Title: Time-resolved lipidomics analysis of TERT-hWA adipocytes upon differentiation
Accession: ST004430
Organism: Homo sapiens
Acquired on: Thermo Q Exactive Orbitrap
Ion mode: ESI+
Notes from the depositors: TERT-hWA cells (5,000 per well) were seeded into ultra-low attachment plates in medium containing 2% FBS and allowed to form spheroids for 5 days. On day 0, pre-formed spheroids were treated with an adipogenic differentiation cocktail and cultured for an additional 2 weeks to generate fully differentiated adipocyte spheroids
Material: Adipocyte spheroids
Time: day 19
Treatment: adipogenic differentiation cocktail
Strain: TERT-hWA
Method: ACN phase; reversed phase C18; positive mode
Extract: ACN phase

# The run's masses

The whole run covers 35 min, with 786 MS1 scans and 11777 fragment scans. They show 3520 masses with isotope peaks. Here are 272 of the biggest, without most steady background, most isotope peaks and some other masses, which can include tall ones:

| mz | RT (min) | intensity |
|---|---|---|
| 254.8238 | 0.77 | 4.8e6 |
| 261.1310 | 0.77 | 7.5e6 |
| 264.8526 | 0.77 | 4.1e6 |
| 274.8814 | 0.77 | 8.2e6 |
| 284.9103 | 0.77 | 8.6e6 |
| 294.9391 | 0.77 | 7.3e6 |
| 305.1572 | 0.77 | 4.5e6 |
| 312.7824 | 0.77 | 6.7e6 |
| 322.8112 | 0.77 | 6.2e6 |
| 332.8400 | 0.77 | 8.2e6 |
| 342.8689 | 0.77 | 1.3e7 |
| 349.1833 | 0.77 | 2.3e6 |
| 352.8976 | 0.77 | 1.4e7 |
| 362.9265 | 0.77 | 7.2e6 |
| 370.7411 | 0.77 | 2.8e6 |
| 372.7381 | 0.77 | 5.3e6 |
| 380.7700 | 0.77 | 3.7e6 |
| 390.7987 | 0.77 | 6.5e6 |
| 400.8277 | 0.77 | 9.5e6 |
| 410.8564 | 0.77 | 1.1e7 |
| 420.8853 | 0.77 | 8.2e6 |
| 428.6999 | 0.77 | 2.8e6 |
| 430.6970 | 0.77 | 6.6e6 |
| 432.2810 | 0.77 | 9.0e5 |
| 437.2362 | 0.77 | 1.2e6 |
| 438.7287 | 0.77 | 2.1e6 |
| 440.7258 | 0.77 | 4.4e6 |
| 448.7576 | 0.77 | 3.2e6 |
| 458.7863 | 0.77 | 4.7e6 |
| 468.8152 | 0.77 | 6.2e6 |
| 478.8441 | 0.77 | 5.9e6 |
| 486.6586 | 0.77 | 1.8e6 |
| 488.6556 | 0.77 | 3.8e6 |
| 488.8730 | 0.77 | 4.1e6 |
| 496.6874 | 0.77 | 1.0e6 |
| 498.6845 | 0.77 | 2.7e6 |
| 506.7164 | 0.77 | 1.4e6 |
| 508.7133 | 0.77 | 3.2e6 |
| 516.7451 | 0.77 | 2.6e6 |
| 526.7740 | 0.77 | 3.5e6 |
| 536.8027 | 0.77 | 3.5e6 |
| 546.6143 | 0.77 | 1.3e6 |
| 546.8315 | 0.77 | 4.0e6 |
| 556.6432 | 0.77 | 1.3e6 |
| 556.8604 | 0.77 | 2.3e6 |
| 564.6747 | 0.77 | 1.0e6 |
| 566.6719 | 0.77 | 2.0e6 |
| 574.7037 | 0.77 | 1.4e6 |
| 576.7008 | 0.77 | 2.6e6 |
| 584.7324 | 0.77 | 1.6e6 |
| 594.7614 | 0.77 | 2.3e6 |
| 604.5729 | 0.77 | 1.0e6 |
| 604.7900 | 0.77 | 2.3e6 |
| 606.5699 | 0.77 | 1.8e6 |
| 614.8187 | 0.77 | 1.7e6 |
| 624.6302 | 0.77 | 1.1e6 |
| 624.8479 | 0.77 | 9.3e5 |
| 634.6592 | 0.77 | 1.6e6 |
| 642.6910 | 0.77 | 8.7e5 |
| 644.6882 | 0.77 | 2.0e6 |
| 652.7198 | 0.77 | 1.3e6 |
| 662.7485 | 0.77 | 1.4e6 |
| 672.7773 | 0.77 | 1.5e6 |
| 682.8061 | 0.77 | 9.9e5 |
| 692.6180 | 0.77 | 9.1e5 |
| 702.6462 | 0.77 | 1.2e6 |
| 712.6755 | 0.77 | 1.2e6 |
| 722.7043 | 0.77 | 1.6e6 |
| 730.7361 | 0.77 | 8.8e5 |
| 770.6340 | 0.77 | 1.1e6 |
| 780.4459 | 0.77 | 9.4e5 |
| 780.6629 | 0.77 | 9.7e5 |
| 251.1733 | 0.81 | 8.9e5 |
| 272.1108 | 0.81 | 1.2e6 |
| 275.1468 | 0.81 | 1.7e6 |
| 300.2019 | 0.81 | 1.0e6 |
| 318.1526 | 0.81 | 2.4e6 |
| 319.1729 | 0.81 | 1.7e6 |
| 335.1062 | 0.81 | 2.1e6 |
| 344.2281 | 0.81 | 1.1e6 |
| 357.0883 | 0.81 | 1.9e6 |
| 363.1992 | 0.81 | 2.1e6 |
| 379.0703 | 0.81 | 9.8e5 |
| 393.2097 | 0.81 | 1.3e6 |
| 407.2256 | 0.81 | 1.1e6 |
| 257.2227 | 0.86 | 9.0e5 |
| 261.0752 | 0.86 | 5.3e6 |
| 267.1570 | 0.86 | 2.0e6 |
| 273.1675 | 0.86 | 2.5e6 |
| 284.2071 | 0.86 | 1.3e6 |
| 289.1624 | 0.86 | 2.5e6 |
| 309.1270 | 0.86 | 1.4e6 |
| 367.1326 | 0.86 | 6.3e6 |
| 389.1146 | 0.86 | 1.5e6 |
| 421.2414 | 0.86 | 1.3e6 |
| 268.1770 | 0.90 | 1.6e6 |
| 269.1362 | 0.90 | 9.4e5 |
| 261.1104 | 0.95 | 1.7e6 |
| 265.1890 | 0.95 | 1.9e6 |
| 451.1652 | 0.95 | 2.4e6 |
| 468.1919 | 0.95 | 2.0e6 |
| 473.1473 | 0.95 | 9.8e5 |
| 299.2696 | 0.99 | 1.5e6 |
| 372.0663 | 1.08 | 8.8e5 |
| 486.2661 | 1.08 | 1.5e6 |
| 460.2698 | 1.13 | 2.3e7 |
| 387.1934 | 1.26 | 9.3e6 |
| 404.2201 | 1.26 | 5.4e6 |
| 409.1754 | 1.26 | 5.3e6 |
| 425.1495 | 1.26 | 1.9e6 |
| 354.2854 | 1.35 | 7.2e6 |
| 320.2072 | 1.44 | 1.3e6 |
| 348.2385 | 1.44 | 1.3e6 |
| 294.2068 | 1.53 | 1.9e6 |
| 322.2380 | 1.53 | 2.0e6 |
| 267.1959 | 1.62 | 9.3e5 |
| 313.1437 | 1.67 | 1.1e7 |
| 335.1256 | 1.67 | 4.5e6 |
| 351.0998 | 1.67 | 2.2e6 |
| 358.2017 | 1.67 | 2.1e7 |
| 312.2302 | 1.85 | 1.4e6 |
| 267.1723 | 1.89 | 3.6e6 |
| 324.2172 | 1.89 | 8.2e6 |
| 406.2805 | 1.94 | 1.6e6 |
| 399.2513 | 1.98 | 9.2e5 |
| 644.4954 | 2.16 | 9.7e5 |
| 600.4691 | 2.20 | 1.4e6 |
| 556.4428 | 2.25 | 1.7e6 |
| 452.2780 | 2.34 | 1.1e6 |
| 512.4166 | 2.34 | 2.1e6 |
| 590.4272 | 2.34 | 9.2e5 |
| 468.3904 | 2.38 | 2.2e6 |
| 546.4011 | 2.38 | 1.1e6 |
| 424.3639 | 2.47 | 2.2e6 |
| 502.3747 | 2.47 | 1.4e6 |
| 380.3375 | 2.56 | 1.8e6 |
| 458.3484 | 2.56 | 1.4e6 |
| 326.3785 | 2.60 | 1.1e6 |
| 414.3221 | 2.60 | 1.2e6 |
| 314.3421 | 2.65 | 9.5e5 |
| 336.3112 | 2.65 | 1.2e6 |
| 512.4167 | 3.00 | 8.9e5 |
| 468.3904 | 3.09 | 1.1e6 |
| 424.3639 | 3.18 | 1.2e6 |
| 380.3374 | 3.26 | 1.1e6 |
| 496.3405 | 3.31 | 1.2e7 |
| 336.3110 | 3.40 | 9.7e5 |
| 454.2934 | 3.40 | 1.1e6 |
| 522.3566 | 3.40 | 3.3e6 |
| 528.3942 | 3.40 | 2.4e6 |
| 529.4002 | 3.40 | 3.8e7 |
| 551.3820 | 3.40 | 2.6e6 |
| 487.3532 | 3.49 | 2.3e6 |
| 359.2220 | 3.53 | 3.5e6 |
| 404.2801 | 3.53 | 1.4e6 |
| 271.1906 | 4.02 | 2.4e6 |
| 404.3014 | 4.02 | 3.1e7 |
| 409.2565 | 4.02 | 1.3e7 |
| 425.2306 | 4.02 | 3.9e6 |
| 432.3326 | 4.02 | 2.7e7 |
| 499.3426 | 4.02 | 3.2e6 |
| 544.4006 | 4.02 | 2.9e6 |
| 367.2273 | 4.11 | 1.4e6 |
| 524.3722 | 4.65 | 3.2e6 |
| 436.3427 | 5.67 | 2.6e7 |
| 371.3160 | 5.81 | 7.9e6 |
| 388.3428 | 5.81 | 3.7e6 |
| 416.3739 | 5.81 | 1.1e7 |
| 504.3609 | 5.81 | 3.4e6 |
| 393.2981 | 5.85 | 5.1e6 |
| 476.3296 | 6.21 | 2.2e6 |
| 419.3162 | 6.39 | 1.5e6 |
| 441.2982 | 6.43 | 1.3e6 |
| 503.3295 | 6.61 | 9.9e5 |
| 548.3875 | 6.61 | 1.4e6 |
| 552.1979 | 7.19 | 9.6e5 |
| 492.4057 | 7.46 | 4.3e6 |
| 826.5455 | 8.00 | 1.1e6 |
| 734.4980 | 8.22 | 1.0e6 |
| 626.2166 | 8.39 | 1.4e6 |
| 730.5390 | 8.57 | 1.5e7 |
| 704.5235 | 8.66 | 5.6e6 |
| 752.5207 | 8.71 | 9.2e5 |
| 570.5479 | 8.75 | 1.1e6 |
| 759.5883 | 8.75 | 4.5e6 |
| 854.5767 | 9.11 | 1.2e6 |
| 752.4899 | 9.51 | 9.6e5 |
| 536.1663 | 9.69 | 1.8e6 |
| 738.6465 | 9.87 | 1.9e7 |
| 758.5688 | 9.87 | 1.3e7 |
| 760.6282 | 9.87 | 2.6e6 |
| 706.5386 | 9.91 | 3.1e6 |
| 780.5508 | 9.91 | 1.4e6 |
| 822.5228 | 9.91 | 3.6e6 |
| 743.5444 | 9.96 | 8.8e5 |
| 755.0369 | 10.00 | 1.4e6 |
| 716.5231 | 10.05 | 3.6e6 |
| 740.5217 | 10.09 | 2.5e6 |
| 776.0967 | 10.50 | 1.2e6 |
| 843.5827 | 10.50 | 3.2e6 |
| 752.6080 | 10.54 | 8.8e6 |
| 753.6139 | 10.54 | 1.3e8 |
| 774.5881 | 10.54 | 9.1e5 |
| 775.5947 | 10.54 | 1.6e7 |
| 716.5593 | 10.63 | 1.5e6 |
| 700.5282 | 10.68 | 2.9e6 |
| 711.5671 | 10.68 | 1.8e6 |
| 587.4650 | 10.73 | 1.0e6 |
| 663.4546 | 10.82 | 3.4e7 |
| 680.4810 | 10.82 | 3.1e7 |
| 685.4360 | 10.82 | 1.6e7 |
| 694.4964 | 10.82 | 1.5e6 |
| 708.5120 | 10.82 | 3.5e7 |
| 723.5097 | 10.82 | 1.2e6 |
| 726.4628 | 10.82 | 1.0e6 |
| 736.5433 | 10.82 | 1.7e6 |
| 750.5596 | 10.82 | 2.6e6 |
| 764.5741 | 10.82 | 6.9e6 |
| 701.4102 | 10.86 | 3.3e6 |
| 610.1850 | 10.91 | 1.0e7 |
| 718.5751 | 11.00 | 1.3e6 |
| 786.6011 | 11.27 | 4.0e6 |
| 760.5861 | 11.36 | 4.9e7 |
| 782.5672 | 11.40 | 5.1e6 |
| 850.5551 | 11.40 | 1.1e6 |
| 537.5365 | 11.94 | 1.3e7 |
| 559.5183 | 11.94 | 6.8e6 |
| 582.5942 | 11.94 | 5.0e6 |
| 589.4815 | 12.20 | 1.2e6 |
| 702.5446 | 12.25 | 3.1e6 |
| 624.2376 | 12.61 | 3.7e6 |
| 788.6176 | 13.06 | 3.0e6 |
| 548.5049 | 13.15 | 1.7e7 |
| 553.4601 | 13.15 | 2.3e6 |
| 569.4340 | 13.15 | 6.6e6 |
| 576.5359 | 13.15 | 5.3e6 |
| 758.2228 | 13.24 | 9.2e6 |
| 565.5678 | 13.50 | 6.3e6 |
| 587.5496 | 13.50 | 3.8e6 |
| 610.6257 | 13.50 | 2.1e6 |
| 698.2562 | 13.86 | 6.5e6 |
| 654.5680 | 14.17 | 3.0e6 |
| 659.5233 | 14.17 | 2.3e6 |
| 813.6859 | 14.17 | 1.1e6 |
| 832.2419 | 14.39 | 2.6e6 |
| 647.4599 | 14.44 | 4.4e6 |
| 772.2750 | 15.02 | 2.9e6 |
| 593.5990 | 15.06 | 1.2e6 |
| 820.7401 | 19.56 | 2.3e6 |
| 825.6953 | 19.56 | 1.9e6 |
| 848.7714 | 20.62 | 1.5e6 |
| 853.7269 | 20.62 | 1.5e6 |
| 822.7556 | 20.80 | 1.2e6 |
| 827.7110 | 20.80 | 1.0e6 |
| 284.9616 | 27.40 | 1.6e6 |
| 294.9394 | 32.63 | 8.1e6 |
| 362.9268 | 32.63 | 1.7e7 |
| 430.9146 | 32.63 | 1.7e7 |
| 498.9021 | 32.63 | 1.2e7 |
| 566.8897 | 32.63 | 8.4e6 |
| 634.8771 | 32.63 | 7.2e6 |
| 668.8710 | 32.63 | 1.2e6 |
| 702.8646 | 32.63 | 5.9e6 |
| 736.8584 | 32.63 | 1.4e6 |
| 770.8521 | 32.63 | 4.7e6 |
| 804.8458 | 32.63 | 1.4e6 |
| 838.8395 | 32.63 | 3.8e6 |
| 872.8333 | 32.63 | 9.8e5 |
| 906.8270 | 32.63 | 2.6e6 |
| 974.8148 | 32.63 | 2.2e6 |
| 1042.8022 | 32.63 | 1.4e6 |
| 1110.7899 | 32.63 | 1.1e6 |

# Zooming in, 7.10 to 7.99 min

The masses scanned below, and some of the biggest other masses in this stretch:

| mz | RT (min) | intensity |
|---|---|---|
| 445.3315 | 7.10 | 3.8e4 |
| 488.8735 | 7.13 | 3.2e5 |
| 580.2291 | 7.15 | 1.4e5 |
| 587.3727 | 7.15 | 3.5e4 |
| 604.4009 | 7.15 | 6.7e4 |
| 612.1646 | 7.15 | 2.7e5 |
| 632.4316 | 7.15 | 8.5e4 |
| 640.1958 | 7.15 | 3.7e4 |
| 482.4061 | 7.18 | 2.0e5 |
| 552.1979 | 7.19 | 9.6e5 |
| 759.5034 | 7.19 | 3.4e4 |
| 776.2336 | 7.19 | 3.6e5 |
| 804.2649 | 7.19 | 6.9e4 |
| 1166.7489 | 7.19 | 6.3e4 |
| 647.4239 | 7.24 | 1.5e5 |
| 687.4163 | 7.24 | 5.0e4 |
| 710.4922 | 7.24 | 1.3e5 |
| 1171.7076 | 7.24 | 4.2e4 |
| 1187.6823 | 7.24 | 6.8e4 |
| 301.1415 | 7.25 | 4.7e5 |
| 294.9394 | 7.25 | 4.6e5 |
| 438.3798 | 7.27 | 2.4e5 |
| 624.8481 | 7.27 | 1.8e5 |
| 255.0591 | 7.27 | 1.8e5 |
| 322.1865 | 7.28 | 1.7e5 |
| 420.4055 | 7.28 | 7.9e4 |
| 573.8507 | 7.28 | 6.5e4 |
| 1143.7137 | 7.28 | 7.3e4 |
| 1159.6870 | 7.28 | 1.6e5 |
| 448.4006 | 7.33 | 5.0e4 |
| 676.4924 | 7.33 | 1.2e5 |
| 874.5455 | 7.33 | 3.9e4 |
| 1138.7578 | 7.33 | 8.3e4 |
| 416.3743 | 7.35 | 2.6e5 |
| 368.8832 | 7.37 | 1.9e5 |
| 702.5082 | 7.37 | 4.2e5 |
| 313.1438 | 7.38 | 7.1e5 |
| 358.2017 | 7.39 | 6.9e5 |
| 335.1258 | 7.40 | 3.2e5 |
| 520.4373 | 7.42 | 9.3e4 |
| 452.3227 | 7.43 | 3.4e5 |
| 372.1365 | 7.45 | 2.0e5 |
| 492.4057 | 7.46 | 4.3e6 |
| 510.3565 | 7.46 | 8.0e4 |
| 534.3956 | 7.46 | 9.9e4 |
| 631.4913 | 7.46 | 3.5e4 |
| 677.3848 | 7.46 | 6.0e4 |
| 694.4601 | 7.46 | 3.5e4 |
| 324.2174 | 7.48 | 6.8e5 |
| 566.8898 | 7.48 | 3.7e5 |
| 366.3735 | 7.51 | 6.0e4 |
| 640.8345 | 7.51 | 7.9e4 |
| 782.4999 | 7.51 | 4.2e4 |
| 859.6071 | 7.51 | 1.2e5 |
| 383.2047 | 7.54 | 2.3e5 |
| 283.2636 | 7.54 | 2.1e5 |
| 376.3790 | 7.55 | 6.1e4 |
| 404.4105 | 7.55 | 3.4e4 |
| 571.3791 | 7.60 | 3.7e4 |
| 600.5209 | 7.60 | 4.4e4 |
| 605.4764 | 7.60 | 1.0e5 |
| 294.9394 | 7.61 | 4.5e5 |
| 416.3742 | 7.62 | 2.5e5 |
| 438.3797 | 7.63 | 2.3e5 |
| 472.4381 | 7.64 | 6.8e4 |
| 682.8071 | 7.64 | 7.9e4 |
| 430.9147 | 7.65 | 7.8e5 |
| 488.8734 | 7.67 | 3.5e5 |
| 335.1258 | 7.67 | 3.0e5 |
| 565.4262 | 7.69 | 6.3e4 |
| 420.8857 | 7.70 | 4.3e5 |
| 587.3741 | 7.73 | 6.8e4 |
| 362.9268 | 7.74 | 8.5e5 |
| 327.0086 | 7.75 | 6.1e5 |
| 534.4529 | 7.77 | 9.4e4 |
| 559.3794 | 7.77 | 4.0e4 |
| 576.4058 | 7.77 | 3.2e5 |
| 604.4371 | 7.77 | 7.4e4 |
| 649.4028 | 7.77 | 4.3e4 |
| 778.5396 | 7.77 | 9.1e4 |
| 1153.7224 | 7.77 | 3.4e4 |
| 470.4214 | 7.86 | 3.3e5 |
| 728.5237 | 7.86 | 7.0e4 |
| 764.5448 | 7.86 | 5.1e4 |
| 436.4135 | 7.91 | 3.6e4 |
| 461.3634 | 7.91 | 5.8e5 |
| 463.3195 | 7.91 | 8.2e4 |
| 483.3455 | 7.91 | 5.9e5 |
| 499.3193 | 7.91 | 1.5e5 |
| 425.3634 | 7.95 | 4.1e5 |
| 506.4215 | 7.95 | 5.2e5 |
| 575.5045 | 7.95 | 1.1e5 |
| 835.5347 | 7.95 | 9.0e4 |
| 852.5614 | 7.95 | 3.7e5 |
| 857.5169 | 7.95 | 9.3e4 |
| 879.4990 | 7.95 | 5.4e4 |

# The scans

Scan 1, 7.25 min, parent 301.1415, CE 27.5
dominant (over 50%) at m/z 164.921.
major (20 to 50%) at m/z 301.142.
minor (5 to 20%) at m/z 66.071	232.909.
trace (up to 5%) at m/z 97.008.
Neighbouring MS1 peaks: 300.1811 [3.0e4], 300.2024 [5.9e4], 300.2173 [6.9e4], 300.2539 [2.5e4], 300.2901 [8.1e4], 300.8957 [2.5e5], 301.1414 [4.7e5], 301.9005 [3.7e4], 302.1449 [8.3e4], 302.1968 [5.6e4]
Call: The ion is C16H22NaO4+. This ion alone may not settle the call. Some main peaks are unassigned, so the spectrum may be mixed.

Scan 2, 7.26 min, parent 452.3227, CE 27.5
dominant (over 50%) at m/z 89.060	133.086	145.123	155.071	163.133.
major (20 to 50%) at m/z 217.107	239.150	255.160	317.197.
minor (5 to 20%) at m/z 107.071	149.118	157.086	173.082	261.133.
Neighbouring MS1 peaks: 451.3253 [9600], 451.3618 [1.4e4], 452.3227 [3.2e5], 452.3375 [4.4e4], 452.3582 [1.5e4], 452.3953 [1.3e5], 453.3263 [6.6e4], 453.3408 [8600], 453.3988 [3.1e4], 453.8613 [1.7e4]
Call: [M+NH4]+ of C22H42O8, probably Bis[2-(2-butoxyethoxy)ethyl] hexandioate, CCCCOCCOCCOC(=O)CCCCC(=O)OCCOCCOCCCC. Estimated probability 0.71.
Possible structures for C22H42O8 [M+NH4]+ (probability): Bis[2-(2-butoxyethoxy)ethyl] hexandioate, CCCCOCCOCCOC(=O)CCCCC(=O)OCCOCCOCCCC 0.71 | other 0.29
Peak assignments: 239.150: C10H23O6+ | 217.107: C10H17O5+ | 173.082: C8H13O4+ | 163.133: C8H19O3+ (piece *OCCOCCOCCCC) | 157.086: C8H13O3+ | 155.071: C8H11O3+ | 149.118: C7H17O3+ | 145.123: C8H17O2+ (piece *CCOCCOCCCC) | 133.086: C6H13O3+ | 107.071: C4H11O3+ | 89.060: C4H9O2+

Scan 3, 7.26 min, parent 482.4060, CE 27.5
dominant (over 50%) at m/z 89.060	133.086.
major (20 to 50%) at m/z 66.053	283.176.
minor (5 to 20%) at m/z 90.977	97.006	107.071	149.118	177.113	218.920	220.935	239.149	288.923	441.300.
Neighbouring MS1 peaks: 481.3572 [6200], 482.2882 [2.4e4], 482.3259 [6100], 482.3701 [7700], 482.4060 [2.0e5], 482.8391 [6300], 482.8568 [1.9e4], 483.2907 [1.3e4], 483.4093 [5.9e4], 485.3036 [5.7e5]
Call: Likely formula C25H52O7 ([M+NH4]+, ion C25H56NO7+). Estimated probability 0.88. Likely class: Organooxygen compounds.
Possible structures for C25H52O7 [M+NH4]+ (probability): CCCCCCCCCCCCCOCCOCCOCCOCCOCCOCCO 0.27 | CCCCCCCCCCCC(C)OCCOCCOCCOCCOCCOCCO (in silico) 0.08 | other 0.65
Peak assignments: 283.176: C12H27O7+ (loss of C13H29N) | 239.149: C10H23O6+ | 149.118: C7H17O3+ | 107.071: C4H11O3+

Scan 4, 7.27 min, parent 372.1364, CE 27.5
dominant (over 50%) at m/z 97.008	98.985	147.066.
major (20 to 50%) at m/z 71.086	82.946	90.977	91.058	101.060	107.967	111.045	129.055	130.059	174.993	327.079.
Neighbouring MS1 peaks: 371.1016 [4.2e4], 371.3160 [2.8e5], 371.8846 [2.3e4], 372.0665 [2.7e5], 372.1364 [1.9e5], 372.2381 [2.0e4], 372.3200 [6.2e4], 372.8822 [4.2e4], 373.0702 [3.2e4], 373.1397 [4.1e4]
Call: Losses from the precursor: C2H7N to 327.079. By mass alone: 147.066 C6H11O4+, 129.055 C6H9O3+, 101.060 C5H9O2+. Formula candidates: C20H23NO4P+ 0.43. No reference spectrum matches. The spectrum may be mixed.

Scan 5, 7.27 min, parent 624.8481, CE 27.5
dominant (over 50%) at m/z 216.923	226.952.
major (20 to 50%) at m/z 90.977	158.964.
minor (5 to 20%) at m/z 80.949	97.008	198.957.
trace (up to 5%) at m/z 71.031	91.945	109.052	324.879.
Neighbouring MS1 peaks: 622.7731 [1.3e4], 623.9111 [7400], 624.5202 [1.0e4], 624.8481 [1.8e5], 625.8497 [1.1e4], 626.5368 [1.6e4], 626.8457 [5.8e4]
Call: Reads as inorganic or metal-containing ion. Estimated probability 0.80.

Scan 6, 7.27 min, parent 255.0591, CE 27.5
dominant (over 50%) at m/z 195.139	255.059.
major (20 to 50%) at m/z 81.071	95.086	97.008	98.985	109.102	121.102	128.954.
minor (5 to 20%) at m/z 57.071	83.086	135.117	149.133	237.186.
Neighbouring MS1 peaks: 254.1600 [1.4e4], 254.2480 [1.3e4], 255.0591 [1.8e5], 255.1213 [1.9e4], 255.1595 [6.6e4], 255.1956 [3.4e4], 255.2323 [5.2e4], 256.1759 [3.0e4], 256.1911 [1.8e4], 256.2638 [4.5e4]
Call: Formula: undetermined. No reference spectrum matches. The spectrum may be mixed.

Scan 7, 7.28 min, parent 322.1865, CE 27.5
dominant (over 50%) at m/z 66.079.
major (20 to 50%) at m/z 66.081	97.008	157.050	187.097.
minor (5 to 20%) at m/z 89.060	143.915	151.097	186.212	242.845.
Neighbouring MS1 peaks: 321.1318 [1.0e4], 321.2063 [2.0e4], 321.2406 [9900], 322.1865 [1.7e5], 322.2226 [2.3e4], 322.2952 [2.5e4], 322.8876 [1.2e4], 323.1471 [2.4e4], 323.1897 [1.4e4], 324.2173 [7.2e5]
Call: By mass alone: 151.097 C6H15O4+, 89.060 C4H9O2+. Formula: undetermined. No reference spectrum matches.

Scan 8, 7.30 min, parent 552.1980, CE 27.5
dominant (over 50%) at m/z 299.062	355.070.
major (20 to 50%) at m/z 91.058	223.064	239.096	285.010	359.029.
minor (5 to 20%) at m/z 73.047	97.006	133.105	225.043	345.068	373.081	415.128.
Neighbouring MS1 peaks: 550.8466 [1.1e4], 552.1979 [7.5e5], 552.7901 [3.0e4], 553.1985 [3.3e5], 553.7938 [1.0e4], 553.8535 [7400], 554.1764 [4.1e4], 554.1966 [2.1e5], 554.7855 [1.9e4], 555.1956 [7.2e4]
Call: Reads as siloxane background ion. Estimated probability 0.95.

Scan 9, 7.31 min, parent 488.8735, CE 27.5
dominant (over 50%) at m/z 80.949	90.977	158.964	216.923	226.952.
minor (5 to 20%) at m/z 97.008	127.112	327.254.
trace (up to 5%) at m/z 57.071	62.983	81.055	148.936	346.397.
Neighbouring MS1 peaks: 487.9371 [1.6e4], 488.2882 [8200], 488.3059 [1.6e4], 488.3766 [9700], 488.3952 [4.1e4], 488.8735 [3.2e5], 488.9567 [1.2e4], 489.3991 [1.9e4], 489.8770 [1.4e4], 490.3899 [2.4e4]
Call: Reads as inorganic or metal-containing ion. Estimated probability 0.80.

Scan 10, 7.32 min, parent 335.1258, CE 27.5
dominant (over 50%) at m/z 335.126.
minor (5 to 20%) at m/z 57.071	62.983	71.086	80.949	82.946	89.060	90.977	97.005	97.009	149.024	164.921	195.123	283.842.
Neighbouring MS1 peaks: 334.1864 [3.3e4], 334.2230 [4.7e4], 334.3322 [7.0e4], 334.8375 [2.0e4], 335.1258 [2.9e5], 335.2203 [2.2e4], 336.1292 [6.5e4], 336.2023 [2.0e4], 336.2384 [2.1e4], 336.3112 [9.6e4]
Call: The ion is C19H20NaO4+. This ion alone may not settle the call.

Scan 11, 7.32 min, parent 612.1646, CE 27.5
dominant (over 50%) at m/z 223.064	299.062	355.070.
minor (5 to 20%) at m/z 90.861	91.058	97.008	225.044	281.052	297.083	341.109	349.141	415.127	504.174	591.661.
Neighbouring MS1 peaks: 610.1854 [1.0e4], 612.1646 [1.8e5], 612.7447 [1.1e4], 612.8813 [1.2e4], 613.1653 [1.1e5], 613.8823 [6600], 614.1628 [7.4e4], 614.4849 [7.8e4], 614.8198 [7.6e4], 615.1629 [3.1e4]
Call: Reads as siloxane background ion. Estimated probability 0.95.

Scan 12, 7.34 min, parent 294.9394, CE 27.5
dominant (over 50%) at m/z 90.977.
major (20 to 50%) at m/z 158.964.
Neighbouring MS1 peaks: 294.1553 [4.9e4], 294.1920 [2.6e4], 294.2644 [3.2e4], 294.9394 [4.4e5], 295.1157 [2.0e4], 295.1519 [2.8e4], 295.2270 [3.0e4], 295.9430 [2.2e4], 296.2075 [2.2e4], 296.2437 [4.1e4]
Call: Reads as salt cluster ion. Estimated probability 0.80.

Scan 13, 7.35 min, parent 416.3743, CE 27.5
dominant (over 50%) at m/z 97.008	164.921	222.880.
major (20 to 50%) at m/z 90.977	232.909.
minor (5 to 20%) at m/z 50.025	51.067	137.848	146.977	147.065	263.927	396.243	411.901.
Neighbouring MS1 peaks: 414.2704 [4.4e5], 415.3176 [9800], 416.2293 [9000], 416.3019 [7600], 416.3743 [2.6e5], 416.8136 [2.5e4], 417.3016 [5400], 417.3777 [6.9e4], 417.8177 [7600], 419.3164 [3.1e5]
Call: Ion formula probably C24H50NO4+. A better scan would help confirm this. Some main peaks are unassigned, so the spectrum may be mixed.

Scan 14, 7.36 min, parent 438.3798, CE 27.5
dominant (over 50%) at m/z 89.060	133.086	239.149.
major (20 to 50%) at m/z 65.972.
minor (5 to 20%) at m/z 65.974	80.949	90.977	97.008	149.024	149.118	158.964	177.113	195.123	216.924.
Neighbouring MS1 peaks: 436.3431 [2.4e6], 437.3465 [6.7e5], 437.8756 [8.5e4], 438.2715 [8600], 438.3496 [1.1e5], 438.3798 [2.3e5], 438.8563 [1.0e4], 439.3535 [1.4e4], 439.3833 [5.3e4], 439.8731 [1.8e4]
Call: Likely formula C23H48O6 ([M+NH4]+, ion C23H52NO6+). Estimated probability 0.84. Likely class: Organooxygen compounds.
Possible structures for C23H48O6 [M+NH4]+ (probability): 2-[2-[2-[2-(2-tridecoxyethoxy)ethoxy]ethoxy]ethoxy]ethanol, CCCCCCCCCCCCCOCCOCCOCCOCCOCCO 0.20 | CCCCCCCCCCCC(C)OCCOCCOCCOCCOCCO (in silico) 0.08 | other 0.72
Peak assignments: 239.149: C10H23O6+ (loss of C13H29N) | 195.123: C8H19O5+ | 149.118: C7H17O3+

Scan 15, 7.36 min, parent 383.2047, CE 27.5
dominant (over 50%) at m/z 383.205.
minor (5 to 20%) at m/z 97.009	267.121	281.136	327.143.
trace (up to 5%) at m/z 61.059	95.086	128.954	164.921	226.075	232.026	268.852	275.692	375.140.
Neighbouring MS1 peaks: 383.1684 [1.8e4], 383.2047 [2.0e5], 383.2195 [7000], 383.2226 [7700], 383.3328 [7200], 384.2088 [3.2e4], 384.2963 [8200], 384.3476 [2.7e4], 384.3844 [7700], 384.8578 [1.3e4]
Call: [M+Na]+ of C18H32O7, probably Tributyl citrate, CCCCOC(=O)CC(O)(CC(=O)OCCCC)C(=O)OCCCC.

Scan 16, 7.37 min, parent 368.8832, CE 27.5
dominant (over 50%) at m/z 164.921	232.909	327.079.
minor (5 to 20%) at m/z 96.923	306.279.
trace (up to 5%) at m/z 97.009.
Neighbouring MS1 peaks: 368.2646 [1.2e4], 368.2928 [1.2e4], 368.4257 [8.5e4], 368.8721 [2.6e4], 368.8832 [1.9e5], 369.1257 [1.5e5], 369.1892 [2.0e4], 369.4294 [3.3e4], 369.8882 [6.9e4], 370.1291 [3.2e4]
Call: Reads as inorganic or metal-containing ion. Estimated probability 0.80. The spectrum may be mixed.

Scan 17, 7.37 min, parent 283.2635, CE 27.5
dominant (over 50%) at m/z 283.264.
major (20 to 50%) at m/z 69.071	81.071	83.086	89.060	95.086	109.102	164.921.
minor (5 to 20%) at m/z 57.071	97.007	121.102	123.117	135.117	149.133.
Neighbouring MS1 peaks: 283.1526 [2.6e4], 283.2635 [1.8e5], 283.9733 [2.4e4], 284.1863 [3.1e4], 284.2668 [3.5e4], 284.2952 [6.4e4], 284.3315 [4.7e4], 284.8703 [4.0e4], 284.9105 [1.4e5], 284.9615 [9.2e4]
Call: Likely formula C18H34O2 ([M+H]+, ion C18H35O2+). Estimated probability 0.79.
Peak assignments: 283.264: precursor | 149.133: C11H17+ | 135.117: C10H15+ | 123.117: C9H15+ (loss of C9H20O2) | 121.102: C9H13+ | 109.102: C8H13+ (loss of C10H22O2) | 95.086: C7H11+ (loss of C11H24O2) | 83.086: C6H11+ | 81.071: C6H9+ | 69.071: C5H9+ | 57.071: C4H9+

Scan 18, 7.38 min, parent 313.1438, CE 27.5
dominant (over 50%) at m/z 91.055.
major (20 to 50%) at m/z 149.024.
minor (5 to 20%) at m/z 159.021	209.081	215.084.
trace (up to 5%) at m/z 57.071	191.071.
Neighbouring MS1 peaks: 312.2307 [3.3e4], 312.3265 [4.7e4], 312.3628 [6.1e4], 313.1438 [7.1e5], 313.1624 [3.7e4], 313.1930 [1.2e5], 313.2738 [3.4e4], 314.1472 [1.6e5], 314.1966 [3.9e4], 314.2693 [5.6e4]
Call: Likely Benzyl butyl phthalate, CCCCOC(=O)c1ccccc1C(=O)OCc1ccccc1 or a close isomer (C19H20O4, [M+H]+). Estimated probability 0.83. Likely class: Benzene and substituted derivatives.
Peak assignments: 209.081: C11H13O4+ (loss of C8H8) | 191.071: C11H11O3+ (loss of C8H10O) | 149.024: C8H5O3+ (loss of C11H16O) | 91.055: C7H7+

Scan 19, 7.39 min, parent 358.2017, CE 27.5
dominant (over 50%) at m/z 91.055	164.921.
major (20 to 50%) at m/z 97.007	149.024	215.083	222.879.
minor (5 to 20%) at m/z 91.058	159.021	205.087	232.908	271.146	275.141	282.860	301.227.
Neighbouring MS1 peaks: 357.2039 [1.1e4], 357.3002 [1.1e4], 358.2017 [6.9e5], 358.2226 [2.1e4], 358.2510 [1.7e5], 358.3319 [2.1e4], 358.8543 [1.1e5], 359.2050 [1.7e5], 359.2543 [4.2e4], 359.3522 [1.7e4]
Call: Ion formula probably C21H28NO4+. This spectrum alone may not be enough to confirm it. Some main peaks are unassigned, so the spectrum may be mixed.

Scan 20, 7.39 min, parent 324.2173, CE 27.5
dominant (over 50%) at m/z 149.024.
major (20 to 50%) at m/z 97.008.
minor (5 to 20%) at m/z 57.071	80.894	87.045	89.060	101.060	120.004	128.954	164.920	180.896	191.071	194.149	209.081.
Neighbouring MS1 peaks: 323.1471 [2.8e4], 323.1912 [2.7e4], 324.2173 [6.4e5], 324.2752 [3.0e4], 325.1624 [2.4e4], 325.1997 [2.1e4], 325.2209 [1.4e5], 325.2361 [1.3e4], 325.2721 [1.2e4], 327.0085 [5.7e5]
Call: Likely formula C18H26O4 ([M+NH4]+, ion C18H30NO4+). Estimated probability 0.88. Likely class: Benzene and substituted derivatives. A better scan would help confirm this.
Peak assignments: 209.081: C11H13O4+ (loss of C7H17N) | 149.024: C8H5O3+ | 101.060: C5H9O2+ | 87.045: C4H7O2+ | 57.071: C4H9+

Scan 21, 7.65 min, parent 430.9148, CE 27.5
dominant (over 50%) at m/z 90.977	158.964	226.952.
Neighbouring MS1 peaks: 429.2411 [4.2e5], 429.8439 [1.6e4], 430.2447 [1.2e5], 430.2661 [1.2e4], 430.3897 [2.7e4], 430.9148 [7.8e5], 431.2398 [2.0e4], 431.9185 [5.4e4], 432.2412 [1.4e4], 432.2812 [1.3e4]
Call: Reads as salt cluster ion. Estimated probability 0.84.

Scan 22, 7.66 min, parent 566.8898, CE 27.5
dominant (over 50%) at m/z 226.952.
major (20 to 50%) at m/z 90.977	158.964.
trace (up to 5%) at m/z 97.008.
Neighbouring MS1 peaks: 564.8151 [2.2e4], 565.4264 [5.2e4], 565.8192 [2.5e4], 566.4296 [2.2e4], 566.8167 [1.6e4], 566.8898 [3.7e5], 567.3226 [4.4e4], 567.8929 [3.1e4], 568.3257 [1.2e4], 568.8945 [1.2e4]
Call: Reads as salt cluster ion. Estimated probability 0.80.

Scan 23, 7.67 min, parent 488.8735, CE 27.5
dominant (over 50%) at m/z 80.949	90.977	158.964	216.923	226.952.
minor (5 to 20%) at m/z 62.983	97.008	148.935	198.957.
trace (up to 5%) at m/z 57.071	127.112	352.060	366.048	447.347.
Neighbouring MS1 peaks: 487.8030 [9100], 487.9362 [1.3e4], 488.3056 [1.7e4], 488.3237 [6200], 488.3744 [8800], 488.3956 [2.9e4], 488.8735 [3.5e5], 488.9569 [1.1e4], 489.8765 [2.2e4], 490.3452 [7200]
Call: Reads as inorganic or metal-containing ion. Estimated probability 0.80.

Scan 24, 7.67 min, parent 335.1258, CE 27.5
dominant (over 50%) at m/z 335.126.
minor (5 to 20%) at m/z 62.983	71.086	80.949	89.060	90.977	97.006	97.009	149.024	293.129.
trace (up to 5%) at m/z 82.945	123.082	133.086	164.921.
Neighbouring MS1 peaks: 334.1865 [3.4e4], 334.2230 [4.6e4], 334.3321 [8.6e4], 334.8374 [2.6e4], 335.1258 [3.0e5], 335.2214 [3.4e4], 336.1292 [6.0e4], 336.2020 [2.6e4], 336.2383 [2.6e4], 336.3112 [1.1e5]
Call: The ion is C19H20NaO4+. This ion alone may not settle the call.

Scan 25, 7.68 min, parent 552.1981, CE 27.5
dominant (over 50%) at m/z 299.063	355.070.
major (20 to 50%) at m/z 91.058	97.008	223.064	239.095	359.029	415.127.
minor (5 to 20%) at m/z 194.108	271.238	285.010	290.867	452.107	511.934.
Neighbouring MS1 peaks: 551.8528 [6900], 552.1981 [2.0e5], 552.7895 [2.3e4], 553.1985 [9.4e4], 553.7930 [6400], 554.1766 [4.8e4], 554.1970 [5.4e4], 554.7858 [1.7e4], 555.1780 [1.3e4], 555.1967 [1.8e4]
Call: Reads as siloxane background ion. Estimated probability 0.95.

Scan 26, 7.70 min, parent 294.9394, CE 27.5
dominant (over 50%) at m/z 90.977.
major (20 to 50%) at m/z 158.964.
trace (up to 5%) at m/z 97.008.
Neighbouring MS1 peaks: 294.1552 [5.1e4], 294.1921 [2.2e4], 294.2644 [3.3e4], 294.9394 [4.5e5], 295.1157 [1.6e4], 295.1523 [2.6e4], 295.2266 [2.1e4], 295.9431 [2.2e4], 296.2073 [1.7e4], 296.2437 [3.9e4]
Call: Reads as salt cluster ion. Estimated probability 0.80.

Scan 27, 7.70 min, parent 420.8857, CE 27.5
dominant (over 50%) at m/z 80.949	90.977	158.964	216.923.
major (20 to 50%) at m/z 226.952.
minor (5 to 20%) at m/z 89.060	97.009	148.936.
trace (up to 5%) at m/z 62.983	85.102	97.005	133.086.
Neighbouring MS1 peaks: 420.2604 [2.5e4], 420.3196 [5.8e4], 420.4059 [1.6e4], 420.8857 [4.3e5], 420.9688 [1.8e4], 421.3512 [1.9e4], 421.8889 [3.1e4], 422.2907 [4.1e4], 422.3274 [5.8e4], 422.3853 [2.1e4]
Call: Reads as inorganic or metal-containing ion. Estimated probability 0.80.

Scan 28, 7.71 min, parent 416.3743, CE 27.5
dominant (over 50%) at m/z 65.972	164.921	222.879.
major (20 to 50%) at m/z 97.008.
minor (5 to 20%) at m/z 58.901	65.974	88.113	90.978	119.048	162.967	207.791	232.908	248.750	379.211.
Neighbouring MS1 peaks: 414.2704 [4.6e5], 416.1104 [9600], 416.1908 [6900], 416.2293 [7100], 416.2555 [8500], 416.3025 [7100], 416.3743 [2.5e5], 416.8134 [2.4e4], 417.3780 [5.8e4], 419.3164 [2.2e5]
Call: Ion formula probably C24H50NO4+. A better scan would help confirm this. Some main peaks are unassigned, so the spectrum may be mixed.

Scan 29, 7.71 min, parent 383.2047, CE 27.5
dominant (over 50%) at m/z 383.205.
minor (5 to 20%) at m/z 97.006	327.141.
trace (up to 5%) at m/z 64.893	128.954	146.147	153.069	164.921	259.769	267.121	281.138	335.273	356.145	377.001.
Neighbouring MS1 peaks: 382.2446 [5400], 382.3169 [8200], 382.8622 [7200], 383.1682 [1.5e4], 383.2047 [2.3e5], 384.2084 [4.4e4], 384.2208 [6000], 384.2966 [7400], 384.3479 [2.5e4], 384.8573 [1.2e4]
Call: The ion is C18H32NaO7+. A better scan would help confirm this.

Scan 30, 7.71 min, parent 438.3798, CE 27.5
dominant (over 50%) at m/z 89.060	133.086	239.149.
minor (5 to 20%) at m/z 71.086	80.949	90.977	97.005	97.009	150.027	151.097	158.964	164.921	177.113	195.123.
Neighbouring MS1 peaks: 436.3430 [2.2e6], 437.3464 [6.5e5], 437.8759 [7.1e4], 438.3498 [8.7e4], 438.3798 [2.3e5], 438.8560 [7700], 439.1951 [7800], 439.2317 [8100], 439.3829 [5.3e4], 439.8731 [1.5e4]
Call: Likely formula C23H48O6 ([M+NH4]+, ion C23H52NO6+). Estimated probability 0.89. Likely class: Organooxygen compounds.
Peak assignments: 239.149: C10H23O6+ (loss of C13H29N) | 195.123: C8H19O5+ | 151.097: C6H15O4+ | 71.086: C5H11+

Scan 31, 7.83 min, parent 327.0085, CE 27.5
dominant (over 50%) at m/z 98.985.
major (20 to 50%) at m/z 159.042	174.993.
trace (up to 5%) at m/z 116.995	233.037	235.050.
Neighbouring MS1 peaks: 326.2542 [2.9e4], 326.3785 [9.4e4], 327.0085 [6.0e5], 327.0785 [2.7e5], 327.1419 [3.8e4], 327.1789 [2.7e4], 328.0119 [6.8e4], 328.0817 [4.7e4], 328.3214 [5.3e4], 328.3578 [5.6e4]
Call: Ion formula probably C9H19Cl3O4P+.

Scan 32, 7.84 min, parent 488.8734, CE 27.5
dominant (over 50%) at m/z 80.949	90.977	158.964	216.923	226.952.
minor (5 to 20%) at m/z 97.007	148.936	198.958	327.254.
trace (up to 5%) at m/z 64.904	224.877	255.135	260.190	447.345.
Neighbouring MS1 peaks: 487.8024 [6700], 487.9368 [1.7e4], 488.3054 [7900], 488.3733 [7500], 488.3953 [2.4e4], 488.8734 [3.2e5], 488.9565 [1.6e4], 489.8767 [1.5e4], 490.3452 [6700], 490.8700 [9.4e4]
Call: Reads as inorganic or metal-containing ion. Estimated probability 0.80.

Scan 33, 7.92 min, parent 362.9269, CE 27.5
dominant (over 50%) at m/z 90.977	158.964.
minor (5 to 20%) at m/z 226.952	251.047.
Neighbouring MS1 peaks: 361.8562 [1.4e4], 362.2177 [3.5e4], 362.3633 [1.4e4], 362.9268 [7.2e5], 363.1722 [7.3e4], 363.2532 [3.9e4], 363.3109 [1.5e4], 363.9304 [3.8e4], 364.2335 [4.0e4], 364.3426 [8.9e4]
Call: Reads as salt cluster ion. Estimated probability 0.94.

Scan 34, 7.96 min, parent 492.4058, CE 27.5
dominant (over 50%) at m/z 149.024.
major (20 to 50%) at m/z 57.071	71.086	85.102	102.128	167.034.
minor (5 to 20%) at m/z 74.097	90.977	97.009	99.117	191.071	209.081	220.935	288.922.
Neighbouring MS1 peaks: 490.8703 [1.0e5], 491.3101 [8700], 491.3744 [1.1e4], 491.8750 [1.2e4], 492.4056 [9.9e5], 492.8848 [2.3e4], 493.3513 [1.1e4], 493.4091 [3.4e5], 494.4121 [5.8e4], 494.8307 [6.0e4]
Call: Ion formula probably C30H54NO4+. Estimated probability 0.72. Likely class: Benzene and substituted derivatives.
Peak assignments: 209.081: C11H13O4+ | 191.071: C11H11O3+ | 167.034: C8H7O4+ | 149.024: C8H5O3+ | 99.117: C7H15+ | 85.102: C6H13+ | 71.086: C5H11+ | 57.071: C4H9+

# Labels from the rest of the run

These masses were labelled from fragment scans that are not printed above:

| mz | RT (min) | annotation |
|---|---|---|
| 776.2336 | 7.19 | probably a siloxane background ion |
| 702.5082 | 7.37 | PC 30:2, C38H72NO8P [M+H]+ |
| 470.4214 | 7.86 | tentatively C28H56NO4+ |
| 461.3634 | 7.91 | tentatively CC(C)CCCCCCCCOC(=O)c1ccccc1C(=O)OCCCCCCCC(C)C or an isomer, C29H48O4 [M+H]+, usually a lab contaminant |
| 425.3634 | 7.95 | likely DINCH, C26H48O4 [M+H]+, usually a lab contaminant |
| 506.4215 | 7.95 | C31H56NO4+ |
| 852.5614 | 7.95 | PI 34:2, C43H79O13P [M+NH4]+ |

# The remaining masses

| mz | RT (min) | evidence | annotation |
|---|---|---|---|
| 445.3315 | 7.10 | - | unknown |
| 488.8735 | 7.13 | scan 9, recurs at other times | probably an inorganic or metal-containing ion (perhaps background, or a peak's tail) |
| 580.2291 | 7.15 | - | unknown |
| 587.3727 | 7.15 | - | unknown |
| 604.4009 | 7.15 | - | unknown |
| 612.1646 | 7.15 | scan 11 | probably a siloxane background ion |
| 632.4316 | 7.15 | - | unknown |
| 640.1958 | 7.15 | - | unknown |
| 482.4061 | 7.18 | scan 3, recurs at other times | probably C25H52O7 [M+NH4]+ (perhaps background, or a peak's tail) |
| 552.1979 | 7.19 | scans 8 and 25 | probably a siloxane background ion |
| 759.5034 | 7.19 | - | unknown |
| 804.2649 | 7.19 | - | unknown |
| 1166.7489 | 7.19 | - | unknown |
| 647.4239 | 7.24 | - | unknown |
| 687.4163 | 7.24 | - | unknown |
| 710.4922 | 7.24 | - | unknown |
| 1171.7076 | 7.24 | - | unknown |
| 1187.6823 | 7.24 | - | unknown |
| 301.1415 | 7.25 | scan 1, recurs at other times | probably C16H22NaO4+ (the spectrum may be mixed) (perhaps background, or a peak's tail) |
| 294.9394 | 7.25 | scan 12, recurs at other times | probably a salt cluster ion (perhaps background, or a peak's tail) |
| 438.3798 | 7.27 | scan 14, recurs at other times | probably C23H48O6 [M+NH4]+ (perhaps background, or a peak's tail) |
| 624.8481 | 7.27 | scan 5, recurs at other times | probably an inorganic or metal-containing ion (perhaps background, or a peak's tail) |
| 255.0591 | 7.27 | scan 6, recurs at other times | unknown (perhaps background, or a peak's tail) |
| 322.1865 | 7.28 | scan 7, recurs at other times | unknown (perhaps background, or a peak's tail) |
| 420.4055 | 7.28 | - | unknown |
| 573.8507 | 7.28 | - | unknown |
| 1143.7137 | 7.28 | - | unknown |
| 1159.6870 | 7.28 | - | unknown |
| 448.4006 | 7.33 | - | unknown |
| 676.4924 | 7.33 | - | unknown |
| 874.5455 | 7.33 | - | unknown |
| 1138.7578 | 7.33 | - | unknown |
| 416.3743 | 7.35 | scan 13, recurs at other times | tentatively C24H50NO4+ (the spectrum may be mixed) (perhaps background, or a peak's tail) |
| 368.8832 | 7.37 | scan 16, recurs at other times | probably an inorganic or metal-containing ion (perhaps background, or a peak's tail) |
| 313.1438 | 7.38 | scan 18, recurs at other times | likely Benzyl butyl phthalate or an isomer, C19H20O4 [M+H]+, usually a lab contaminant (perhaps background, or a peak's tail) |
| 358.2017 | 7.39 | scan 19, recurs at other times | tentatively C21H28NO4+ (the spectrum may be mixed) (perhaps background, or a peak's tail) |
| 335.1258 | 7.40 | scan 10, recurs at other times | probably C19H20NaO4+ (perhaps background, or a peak's tail) |
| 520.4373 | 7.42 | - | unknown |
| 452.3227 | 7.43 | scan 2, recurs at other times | likely Bis[2-(2-butoxyethoxy)ethyl] hexandioate, C22H42O8 [M+NH4]+, usually a lab contaminant (perhaps background, or a peak's tail) |
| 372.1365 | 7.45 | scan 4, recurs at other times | unknown (perhaps background, or a peak's tail) |
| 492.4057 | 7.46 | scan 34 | tentatively C30H54NO4+ |
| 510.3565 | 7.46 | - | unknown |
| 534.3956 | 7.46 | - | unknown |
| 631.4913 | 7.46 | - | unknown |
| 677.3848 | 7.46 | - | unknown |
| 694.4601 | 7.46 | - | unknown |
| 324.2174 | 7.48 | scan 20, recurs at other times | probably C18H26O4 [M+NH4]+ (perhaps background, or a peak's tail) |
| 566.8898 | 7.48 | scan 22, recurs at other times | probably a salt cluster ion (perhaps background, or a peak's tail) |
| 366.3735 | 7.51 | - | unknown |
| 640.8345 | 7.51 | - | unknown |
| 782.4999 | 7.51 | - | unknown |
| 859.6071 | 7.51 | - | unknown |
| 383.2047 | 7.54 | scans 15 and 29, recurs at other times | likely Tributyl citrate, C18H32O7 [M+Na]+, usually a lab contaminant (perhaps background, or a peak's tail) |
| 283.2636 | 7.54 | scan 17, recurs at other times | probably C18H34O2 [M+H]+ (perhaps background, or a peak's tail) |
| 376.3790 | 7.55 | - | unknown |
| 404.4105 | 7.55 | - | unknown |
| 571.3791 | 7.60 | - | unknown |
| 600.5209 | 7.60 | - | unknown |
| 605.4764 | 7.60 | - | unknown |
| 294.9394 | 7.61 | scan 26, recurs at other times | probably a salt cluster ion (perhaps background, or a peak's tail) |
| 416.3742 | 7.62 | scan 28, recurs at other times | tentatively C24H50NO4+ (the spectrum may be mixed) (perhaps background, or a peak's tail) |
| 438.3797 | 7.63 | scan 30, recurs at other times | probably C23H48O6 [M+NH4]+ (perhaps background, or a peak's tail) |
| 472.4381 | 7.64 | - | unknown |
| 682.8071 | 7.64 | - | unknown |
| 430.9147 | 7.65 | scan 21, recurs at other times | probably a salt cluster ion (perhaps background, or a peak's tail) |
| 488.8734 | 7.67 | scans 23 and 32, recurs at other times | probably an inorganic or metal-containing ion (perhaps background, or a peak's tail) |
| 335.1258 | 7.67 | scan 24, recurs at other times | probably C19H20NaO4+ (perhaps background, or a peak's tail) |
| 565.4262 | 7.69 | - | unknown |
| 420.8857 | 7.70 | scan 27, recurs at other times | probably an inorganic or metal-containing ion (perhaps background, or a peak's tail) |
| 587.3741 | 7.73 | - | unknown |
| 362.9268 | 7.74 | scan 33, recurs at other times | probably a salt cluster ion (perhaps background, or a peak's tail) |
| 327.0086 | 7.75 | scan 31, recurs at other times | tentatively C9H19Cl3O4P+ (perhaps background, or a peak's tail) |
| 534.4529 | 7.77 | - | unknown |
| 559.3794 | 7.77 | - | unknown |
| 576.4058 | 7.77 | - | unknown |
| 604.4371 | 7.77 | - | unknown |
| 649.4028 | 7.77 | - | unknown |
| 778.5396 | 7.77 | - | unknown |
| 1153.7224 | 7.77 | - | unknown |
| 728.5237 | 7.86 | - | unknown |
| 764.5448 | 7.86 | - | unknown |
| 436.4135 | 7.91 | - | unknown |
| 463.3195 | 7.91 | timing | probably [M+K]+ of the molecule that gives 425.3634 (likely DINCH), usually a lab contaminant |
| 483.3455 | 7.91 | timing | probably [M+Na]+ of the molecule that gives 461.3634 (C29H48O4), usually a lab contaminant |
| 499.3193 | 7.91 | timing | probably [M+K]+ of the molecule that gives 461.3634 (C29H48O4), usually a lab contaminant |
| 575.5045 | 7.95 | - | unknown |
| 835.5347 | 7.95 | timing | probably [M+H]+ of the molecule that gives 852.5614 (PI 34:2) |
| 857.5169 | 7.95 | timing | probably [M+Na]+ of the molecule that gives 852.5614 (PI 34:2) |
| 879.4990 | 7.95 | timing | probably [M+2Na-H]+ of the molecule that gives 852.5614 (PI 34:2) |

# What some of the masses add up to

- At 7.91 min, 3 masses probably come from one molecule, tentatively CC(C)CCCCCCCCOC(=O)c1ccccc1C(=O)OCCCCCCCC(C)C or an isomer (C29H48O4), usually a lab contaminant: 461.3634 [M+H]+, 483.3455 [M+Na]+ and 499.3193 [M+K]+.
- At 7.95 min, 2 masses probably come from one molecule, likely DINCH (C26H48O4), usually a lab contaminant: 425.3634 [M+H]+ and 463.3195 [M+K]+.
- At 7.95 min, 4 masses probably come from one molecule, PI 34:2 (C43H79O13P): 852.5614 [M+NH4]+, 835.5347 [M+H]+, 857.5169 [M+Na]+ and 879.4990 [M+2Na-H]+.